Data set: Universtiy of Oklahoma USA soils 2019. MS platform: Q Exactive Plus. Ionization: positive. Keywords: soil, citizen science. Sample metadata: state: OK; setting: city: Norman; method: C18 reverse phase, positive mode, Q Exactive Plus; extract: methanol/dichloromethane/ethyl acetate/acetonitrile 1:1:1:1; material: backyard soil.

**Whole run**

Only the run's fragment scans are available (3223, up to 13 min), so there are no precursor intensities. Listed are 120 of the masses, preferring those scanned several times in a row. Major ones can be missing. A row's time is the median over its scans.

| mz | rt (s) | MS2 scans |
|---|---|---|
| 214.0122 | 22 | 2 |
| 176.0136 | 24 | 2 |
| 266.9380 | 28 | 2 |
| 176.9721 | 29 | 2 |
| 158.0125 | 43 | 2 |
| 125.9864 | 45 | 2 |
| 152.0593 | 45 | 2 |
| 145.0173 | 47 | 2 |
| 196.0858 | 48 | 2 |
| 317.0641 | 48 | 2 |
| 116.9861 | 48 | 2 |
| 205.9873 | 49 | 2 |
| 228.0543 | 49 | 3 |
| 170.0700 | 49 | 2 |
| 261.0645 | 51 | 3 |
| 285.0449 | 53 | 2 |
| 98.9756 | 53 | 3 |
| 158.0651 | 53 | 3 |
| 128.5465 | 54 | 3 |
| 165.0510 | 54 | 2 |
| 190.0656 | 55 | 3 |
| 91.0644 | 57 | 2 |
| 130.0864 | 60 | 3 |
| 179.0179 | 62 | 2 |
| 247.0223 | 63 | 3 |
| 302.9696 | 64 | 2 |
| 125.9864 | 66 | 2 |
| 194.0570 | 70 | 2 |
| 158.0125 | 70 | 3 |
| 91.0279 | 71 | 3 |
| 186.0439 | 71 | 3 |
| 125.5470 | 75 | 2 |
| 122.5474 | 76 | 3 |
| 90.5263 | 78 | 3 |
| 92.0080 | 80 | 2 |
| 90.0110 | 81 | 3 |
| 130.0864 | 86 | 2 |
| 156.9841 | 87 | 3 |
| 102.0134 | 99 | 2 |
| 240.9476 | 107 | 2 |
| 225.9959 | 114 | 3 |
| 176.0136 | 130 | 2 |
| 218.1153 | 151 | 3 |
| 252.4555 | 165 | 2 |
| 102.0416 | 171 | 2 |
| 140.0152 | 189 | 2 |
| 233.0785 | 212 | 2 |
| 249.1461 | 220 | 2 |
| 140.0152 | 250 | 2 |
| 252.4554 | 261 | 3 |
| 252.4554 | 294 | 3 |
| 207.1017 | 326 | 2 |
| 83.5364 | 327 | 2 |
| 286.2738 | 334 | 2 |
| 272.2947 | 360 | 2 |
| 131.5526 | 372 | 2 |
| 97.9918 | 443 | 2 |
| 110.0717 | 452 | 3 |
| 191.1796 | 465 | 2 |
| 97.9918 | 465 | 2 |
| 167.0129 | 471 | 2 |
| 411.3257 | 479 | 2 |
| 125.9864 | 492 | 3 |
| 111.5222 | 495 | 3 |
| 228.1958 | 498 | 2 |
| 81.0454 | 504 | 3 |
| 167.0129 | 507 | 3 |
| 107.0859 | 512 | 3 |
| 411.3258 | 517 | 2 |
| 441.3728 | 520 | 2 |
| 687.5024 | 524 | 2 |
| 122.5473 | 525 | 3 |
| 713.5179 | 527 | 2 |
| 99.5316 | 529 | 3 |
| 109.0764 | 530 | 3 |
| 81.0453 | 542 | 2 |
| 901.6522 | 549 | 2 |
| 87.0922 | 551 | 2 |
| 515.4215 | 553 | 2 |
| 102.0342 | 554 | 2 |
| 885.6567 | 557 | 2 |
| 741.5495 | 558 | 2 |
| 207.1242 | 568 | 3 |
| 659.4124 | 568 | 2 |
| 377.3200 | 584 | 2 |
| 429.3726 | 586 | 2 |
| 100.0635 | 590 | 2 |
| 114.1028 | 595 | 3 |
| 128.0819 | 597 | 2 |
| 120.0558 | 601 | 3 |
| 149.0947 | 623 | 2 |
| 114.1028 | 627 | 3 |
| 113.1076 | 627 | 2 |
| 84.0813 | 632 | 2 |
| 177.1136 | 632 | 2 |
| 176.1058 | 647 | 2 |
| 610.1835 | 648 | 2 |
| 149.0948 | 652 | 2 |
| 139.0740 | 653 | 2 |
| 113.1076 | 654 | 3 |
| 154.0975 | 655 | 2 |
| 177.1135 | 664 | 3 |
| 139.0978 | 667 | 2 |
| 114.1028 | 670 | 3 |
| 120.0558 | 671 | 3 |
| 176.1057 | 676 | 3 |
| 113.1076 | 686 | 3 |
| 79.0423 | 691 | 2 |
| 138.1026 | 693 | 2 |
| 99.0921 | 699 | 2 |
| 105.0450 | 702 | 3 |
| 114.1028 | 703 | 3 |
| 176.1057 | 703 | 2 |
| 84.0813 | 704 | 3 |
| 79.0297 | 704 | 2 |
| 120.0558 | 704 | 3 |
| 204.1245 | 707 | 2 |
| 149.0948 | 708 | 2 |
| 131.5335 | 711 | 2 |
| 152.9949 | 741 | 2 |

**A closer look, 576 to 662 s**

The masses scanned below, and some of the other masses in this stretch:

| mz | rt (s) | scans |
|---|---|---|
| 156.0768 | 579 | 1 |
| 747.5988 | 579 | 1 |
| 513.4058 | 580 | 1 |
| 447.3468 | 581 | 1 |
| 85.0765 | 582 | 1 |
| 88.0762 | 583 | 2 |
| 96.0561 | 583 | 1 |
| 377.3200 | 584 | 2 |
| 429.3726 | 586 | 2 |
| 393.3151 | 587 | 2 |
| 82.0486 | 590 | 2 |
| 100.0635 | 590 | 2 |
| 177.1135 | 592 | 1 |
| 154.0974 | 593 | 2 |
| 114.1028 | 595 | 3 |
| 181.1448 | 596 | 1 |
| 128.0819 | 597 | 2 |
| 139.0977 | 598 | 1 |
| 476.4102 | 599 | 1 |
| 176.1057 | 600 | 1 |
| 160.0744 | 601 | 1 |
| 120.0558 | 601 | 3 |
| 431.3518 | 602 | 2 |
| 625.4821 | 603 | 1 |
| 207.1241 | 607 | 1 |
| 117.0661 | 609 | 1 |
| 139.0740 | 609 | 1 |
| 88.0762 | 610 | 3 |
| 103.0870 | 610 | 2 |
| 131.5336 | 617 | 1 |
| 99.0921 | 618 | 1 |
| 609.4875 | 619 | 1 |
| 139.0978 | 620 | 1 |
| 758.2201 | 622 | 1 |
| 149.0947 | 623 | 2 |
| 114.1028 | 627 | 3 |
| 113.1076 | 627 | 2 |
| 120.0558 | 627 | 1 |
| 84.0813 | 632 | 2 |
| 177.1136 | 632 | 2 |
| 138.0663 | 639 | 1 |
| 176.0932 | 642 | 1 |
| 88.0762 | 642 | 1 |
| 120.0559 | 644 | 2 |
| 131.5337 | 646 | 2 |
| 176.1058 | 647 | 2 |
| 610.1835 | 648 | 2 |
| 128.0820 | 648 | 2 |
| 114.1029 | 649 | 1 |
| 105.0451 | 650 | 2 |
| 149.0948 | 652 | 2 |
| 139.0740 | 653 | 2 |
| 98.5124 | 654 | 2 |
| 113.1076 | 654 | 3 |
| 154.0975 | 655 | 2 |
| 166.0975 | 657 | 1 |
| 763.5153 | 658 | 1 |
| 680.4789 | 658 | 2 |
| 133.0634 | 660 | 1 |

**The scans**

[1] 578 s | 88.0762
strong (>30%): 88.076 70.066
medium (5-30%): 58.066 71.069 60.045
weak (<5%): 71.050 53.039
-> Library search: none. No formula scored well. Neutral losses: H2O to 70.066, C2H4 to 60.045, CH2O to 58.066. By mass alone: 71.050 C4H7O+, 70.066 C4H8N+. Commonly read as 70.066 (proline immonium), though other structures fit.

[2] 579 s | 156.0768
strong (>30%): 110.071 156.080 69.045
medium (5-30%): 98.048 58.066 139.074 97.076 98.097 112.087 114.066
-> Likely histidine, NC(Cc1c[nH]cn1)C(=O)O (C6H9N3O2, [M+H]+). Estimated probability 0.76.
Ranked candidates for C6H9N3O2 [M+H]+:
- histidine, NC(Cc1c[nH]cn1)C(=O)O: 0.76
- other: 0.24
Assigned peaks:
- 139.074: C6H9N3O+•
- 114.066: C4H8N3O+
- 112.087: C5H10N3+
- 110.071: C5H8N3+ histidine immonium
- 97.076: C5H9N2+
- 69.045: C3H5N2+
- 58.066: C3H8N+

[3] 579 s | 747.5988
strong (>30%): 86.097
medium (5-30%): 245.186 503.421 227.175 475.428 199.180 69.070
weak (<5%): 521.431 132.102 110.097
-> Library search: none. No formula scored well. By mass alone: 86.097 C5H12N+, 69.070 C5H9+. Commonly read as 86.097 (leucine or isoleucine immonium), though other structures fit.

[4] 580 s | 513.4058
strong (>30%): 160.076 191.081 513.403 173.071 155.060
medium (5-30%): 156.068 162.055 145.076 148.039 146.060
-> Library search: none. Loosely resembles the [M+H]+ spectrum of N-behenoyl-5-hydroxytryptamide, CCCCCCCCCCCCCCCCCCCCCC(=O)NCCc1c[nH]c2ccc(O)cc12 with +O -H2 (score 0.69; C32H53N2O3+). Tentative formulas, best first: C32H53N2O3+, score 0.57. The first would be C32H52N2O3 as [M+H]+. Under C32H53N2O3+: fragment formulas: 191.081 C10H11N2O2+, 173.071 C10H9N2O+, 162.055 C9H8NO2+, 160.076 C10H10NO+, 155.060 C10H7N2+, 148.039 C8H6NO2+, 146.060 C9H8NO+, 145.076 C9H9N2+.

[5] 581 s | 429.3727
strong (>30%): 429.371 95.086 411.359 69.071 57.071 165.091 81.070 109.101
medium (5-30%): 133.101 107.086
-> Ion C29H49O2+, likely [M+H]+ of C29H48O2; structure open. Estimated probability 0.71.
Ranked candidates for C29H48O2 [M+H]+:
- 6alpha-hydroxystigmast-4-en-3-one, CCC(CCC(C)C1CCC2C3CC(O)C4=CC(=O)CCC4(C)C3CCC12C)C(C)C: 0.12
- CCC(CCC(C)C1CCC2C3C(=O)C=C4CC(O)CCC4(C)C3CCC12C)C(C)C: 0.08
- other: 0.80
Assigned peaks:
- 429.371: C29H49O2+ (precursor)
- 165.091: C10H13O2+
- 133.101: C10H13+
- 109.101: C8H13+
- 107.086: C8H11+
- 95.086: C7H11+
- 81.070: C6H9+
- 69.071: C5H9+
- 57.071: C4H9+

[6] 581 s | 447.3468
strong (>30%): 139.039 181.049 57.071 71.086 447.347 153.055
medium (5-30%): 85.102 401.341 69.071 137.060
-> Tentative composition C28H47O4+. This ion alone may not settle the call. Estimated probability 0.61.
Assigned peaks:
- 447.347: C28H47O4+ (precursor)
- 401.341: C27H45O2+
- 181.049: C9H9O4+
- 153.055: C8H9O3+
- 139.039: C7H7O3+
- 137.060: C8H9O2+
- 85.102: C6H13+
- 71.086: C5H11+
- 69.071: C5H9+
- 57.071: C4H9+

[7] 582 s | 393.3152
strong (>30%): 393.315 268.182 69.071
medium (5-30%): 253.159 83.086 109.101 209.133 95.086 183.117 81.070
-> Tentatively Ergosta-4,6,8(14),22-tetraen-3-one, CC(C)C(C)C=CC(C)C1CCC2=C3C=CC4=CC(=O)CCC4(C)C3CCC21C (C28H40O, [M+H]+). Estimated probability 0.66.
Ranked candidates for C28H40O [M+H]+:
- Ergosta-4,6,8(14),22-tetraen-3-one, CC(C)C(C)C=CC(C)C1CCC2=C3C=CC4=CC(=O)CCC4(C)C3CCC21C: 0.66
- other: 0.34
Assigned peaks:
- 393.315: C28H41O+ (precursor)
- 268.182: C19H24O+•
- 253.159: C18H21O+
- 209.133: C16H17+
- 183.117: C14H15+
- 109.101: C8H13+
- 95.086: C7H11+
- 83.086: C6H11+
- 81.070: C6H9+
- 69.071: C5H9+

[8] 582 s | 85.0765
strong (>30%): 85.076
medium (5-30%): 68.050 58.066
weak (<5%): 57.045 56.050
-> Ion C4H9N2+, likely [M+H]+ of C4H8N2; structure open. Estimated probability 0.71.
Ranked candidates for C4H8N2 [M+H]+:
- 4-aminobutanenitrile, N#CCCCN: 0.11
- 2-methylpropane-1,3-diimine, CC(C=N)C=N: 0.04
- other: 0.85
Assigned peaks:
- 85.076: C4H9N2+ (precursor)
- 68.050: C4H6N+
- 58.066: C3H8N+
- 57.045: C2H5N2+
- 56.050: C3H6N+

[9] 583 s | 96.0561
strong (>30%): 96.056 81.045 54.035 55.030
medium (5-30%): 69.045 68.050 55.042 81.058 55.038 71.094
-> Tentative composition C4H6N3+. Estimated probability 0.70.
Ranked candidates for C4H5N3 [M+H]+:
- 2-aminopyrimidine, Nc1ncccn1: 0.14
- other: 0.86
Assigned peaks:
- 96.056: C4H6N3+ (precursor)
- 69.045: C3H5N2+
- 55.030: C2H3N2+
- 54.035: C3H4N+

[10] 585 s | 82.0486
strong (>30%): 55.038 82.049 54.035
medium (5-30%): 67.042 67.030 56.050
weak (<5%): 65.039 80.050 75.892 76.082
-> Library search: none. No formula scored well. Neutral losses: HCN to 55.038.

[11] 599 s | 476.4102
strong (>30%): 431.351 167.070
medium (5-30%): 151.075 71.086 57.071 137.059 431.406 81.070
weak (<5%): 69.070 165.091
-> Tentative composition C30H54NO3+. This spectrum alone may not be enough to confirm it. Estimated probability 0.67.
Assigned peaks:
- 167.070: C9H11O3+
- 165.091: C10H13O2+
- 151.075: C9H11O2+
- 137.059: C8H9O2+
- 81.070: C6H9+
- 71.086: C5H11+
- 69.070: C5H9+
- 57.071: C4H9+

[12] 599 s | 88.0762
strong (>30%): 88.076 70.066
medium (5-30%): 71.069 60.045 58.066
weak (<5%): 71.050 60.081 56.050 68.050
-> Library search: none. No formula scored well. Neutral losses: H2O to 70.066, C2H4 to 60.045, CH2O to 58.066. By mass alone: 71.050 C4H7O+, 70.066 C4H8N+. Commonly read as 70.066 (proline immonium), though other structures fit.

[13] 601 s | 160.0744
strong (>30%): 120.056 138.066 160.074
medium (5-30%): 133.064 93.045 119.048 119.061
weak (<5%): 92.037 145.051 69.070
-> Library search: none. No formula scored well. Neutral losses: HCN to 133.064. By mass alone: 120.056 C6H6N3+, 119.061 C7H7N2+, 93.045 C5H5N2+.

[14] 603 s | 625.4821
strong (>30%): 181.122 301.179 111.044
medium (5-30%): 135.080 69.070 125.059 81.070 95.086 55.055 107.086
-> Tentative composition C38H66NaO5+. This ion alone may not settle the call. Estimated probability 0.51.
Assigned peaks:
- 301.179: C17H26NaO3+
- 181.122: C11H17O2+
- 135.080: C9H11O+
- 125.059: C7H9O2+
- 111.044: C6H7O2+
- 107.086: C8H11+
- 95.086: C7H11+
- 81.070: C6H9+
- 69.070: C5H9+
- 55.055: C4H7+

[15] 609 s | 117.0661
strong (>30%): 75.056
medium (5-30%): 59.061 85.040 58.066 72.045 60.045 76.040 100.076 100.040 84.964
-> Ion C4H9N2O2+, likely [M+H]+ of C4H8N2O2; structure open. Estimated probability 0.90.
Ranked candidates for C4H8N2O2 [M+H]+:
- CC(=O)NNC(C)=O: 0.13
- N-Acetylglycinamide, CC(=O)NCC(N)=O: 0.04
- other: 0.83
Assigned peaks:
- 100.040: C4H6NO2+
- 85.040: C3H5N2O+
- 76.040: C2H6NO2+
- 75.056: C2H7N2O+
- 72.045: C3H6NO+
- 60.045: C2H6NO+
- 59.061: C2H7N2+
- 58.066: C3H8N+

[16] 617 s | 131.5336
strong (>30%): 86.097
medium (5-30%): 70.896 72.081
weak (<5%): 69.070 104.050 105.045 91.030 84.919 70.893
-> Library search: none. No formula scored well.

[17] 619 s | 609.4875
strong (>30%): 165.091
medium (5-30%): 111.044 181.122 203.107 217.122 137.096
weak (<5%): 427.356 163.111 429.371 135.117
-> Tentative composition C40H65O4+. A better scan would help confirm this. Estimated probability 0.78.
Assigned peaks:
- 217.122: C14H17O2+
- 203.107: C13H15O2+
- 181.122: C11H17O2+
- 165.091: C10H13O2+
- 163.111: C11H15O+
- 137.096: C9H13O+
- 135.117: C10H15+
- 111.044: C6H7O2+

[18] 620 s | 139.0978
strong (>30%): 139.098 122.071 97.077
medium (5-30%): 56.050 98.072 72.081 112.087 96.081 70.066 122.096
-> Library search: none. No formula scored well. Neutral losses: NH3 to 122.071, HCN to 112.087. By mass alone: 122.096 C8H12N+, 122.071 C6H8N3+, 112.087 C5H10N3+, 98.072 C4H8N3+, 97.077 C5H9N2+, 96.081 C6H10N+, 72.081 C4H10N+, 70.066 C4H8N+. Commonly read as 70.066 (proline immonium), though other structures fit.

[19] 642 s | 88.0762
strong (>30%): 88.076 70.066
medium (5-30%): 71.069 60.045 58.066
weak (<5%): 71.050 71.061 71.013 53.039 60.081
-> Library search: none. No formula scored well. Neutral losses: H2O to 70.066, C2H4 to 60.045, CH2O to 58.066. By mass alone: 71.050 C4H7O+, 70.066 C4H8N+. Commonly read as 70.066 (proline immonium), though other structures fit.

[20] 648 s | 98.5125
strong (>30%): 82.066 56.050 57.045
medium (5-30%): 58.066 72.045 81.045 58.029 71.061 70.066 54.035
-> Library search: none. No formula scored well.

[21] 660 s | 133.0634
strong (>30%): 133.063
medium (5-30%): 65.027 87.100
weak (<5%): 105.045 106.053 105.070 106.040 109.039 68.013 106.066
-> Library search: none. No formula scored well. Neutral losses: HCN to 106.053. By mass alone: 106.040 C5H4N3+, 105.070 C8H9+, 105.045 C6H5N2+.

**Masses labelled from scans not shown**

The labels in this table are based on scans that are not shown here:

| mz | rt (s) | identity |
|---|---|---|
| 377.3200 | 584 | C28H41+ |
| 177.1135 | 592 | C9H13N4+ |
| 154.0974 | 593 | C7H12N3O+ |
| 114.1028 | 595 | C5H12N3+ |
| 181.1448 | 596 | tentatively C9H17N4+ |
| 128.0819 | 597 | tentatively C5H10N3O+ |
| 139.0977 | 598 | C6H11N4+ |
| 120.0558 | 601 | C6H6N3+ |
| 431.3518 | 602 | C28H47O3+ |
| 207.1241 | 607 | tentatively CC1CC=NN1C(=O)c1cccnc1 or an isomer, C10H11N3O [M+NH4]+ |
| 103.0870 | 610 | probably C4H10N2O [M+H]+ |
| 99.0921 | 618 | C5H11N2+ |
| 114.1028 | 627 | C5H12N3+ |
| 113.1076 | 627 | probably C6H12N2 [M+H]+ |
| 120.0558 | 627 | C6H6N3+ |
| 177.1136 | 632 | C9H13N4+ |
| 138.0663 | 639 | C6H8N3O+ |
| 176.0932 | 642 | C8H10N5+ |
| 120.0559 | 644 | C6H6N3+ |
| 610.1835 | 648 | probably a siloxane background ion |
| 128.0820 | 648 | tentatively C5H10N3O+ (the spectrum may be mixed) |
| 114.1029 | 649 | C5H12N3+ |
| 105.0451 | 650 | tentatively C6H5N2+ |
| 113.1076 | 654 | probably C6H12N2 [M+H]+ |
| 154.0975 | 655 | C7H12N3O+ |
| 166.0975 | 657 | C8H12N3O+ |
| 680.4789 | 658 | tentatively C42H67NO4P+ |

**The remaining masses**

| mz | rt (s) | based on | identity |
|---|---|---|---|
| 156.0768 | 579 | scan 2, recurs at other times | likely histidine, C6H9N3O2 [M+H]+ (perhaps background, or a peak's tail) |
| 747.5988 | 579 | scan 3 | no label |
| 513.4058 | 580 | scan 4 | no label |
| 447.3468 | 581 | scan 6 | tentatively C28H47O4+ |
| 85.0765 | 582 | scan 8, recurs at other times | probably C4H8N2 [M+H]+ (perhaps background, or a peak's tail) |
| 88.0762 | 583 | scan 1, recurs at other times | no label (perhaps background, or a peak's tail) |
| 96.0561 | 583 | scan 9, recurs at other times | tentatively C4H6N3+ (perhaps background, or a peak's tail) |
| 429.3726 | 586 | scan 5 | probably C29H48O2 [M+H]+ |
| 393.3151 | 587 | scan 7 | tentatively Ergosta-4,6,8(14),22-tetraen-3-one, C28H40O [M+H]+ |
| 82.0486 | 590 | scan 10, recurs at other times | no label (perhaps background, or a peak's tail) |
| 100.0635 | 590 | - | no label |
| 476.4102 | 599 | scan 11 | tentatively C30H54NO3+ |
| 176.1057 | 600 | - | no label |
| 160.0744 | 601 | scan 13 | no label |
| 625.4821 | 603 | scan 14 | tentatively C38H66NaO5+ |
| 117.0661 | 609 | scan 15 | probably C4H8N2O2 [M+H]+ |
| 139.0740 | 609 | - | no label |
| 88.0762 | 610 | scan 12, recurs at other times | no label (perhaps background, or a peak's tail) |
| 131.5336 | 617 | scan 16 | no label |
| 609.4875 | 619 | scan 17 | tentatively C40H65O4+ |
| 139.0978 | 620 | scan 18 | no label |
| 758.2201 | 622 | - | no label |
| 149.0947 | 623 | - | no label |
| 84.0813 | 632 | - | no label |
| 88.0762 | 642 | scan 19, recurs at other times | no label (perhaps background, or a peak's tail) |
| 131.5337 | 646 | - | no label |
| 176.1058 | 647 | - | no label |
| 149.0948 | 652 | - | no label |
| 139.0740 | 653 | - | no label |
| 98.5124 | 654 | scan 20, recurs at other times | no label (perhaps background, or a peak's tail) |
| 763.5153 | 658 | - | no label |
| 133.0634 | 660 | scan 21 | no label |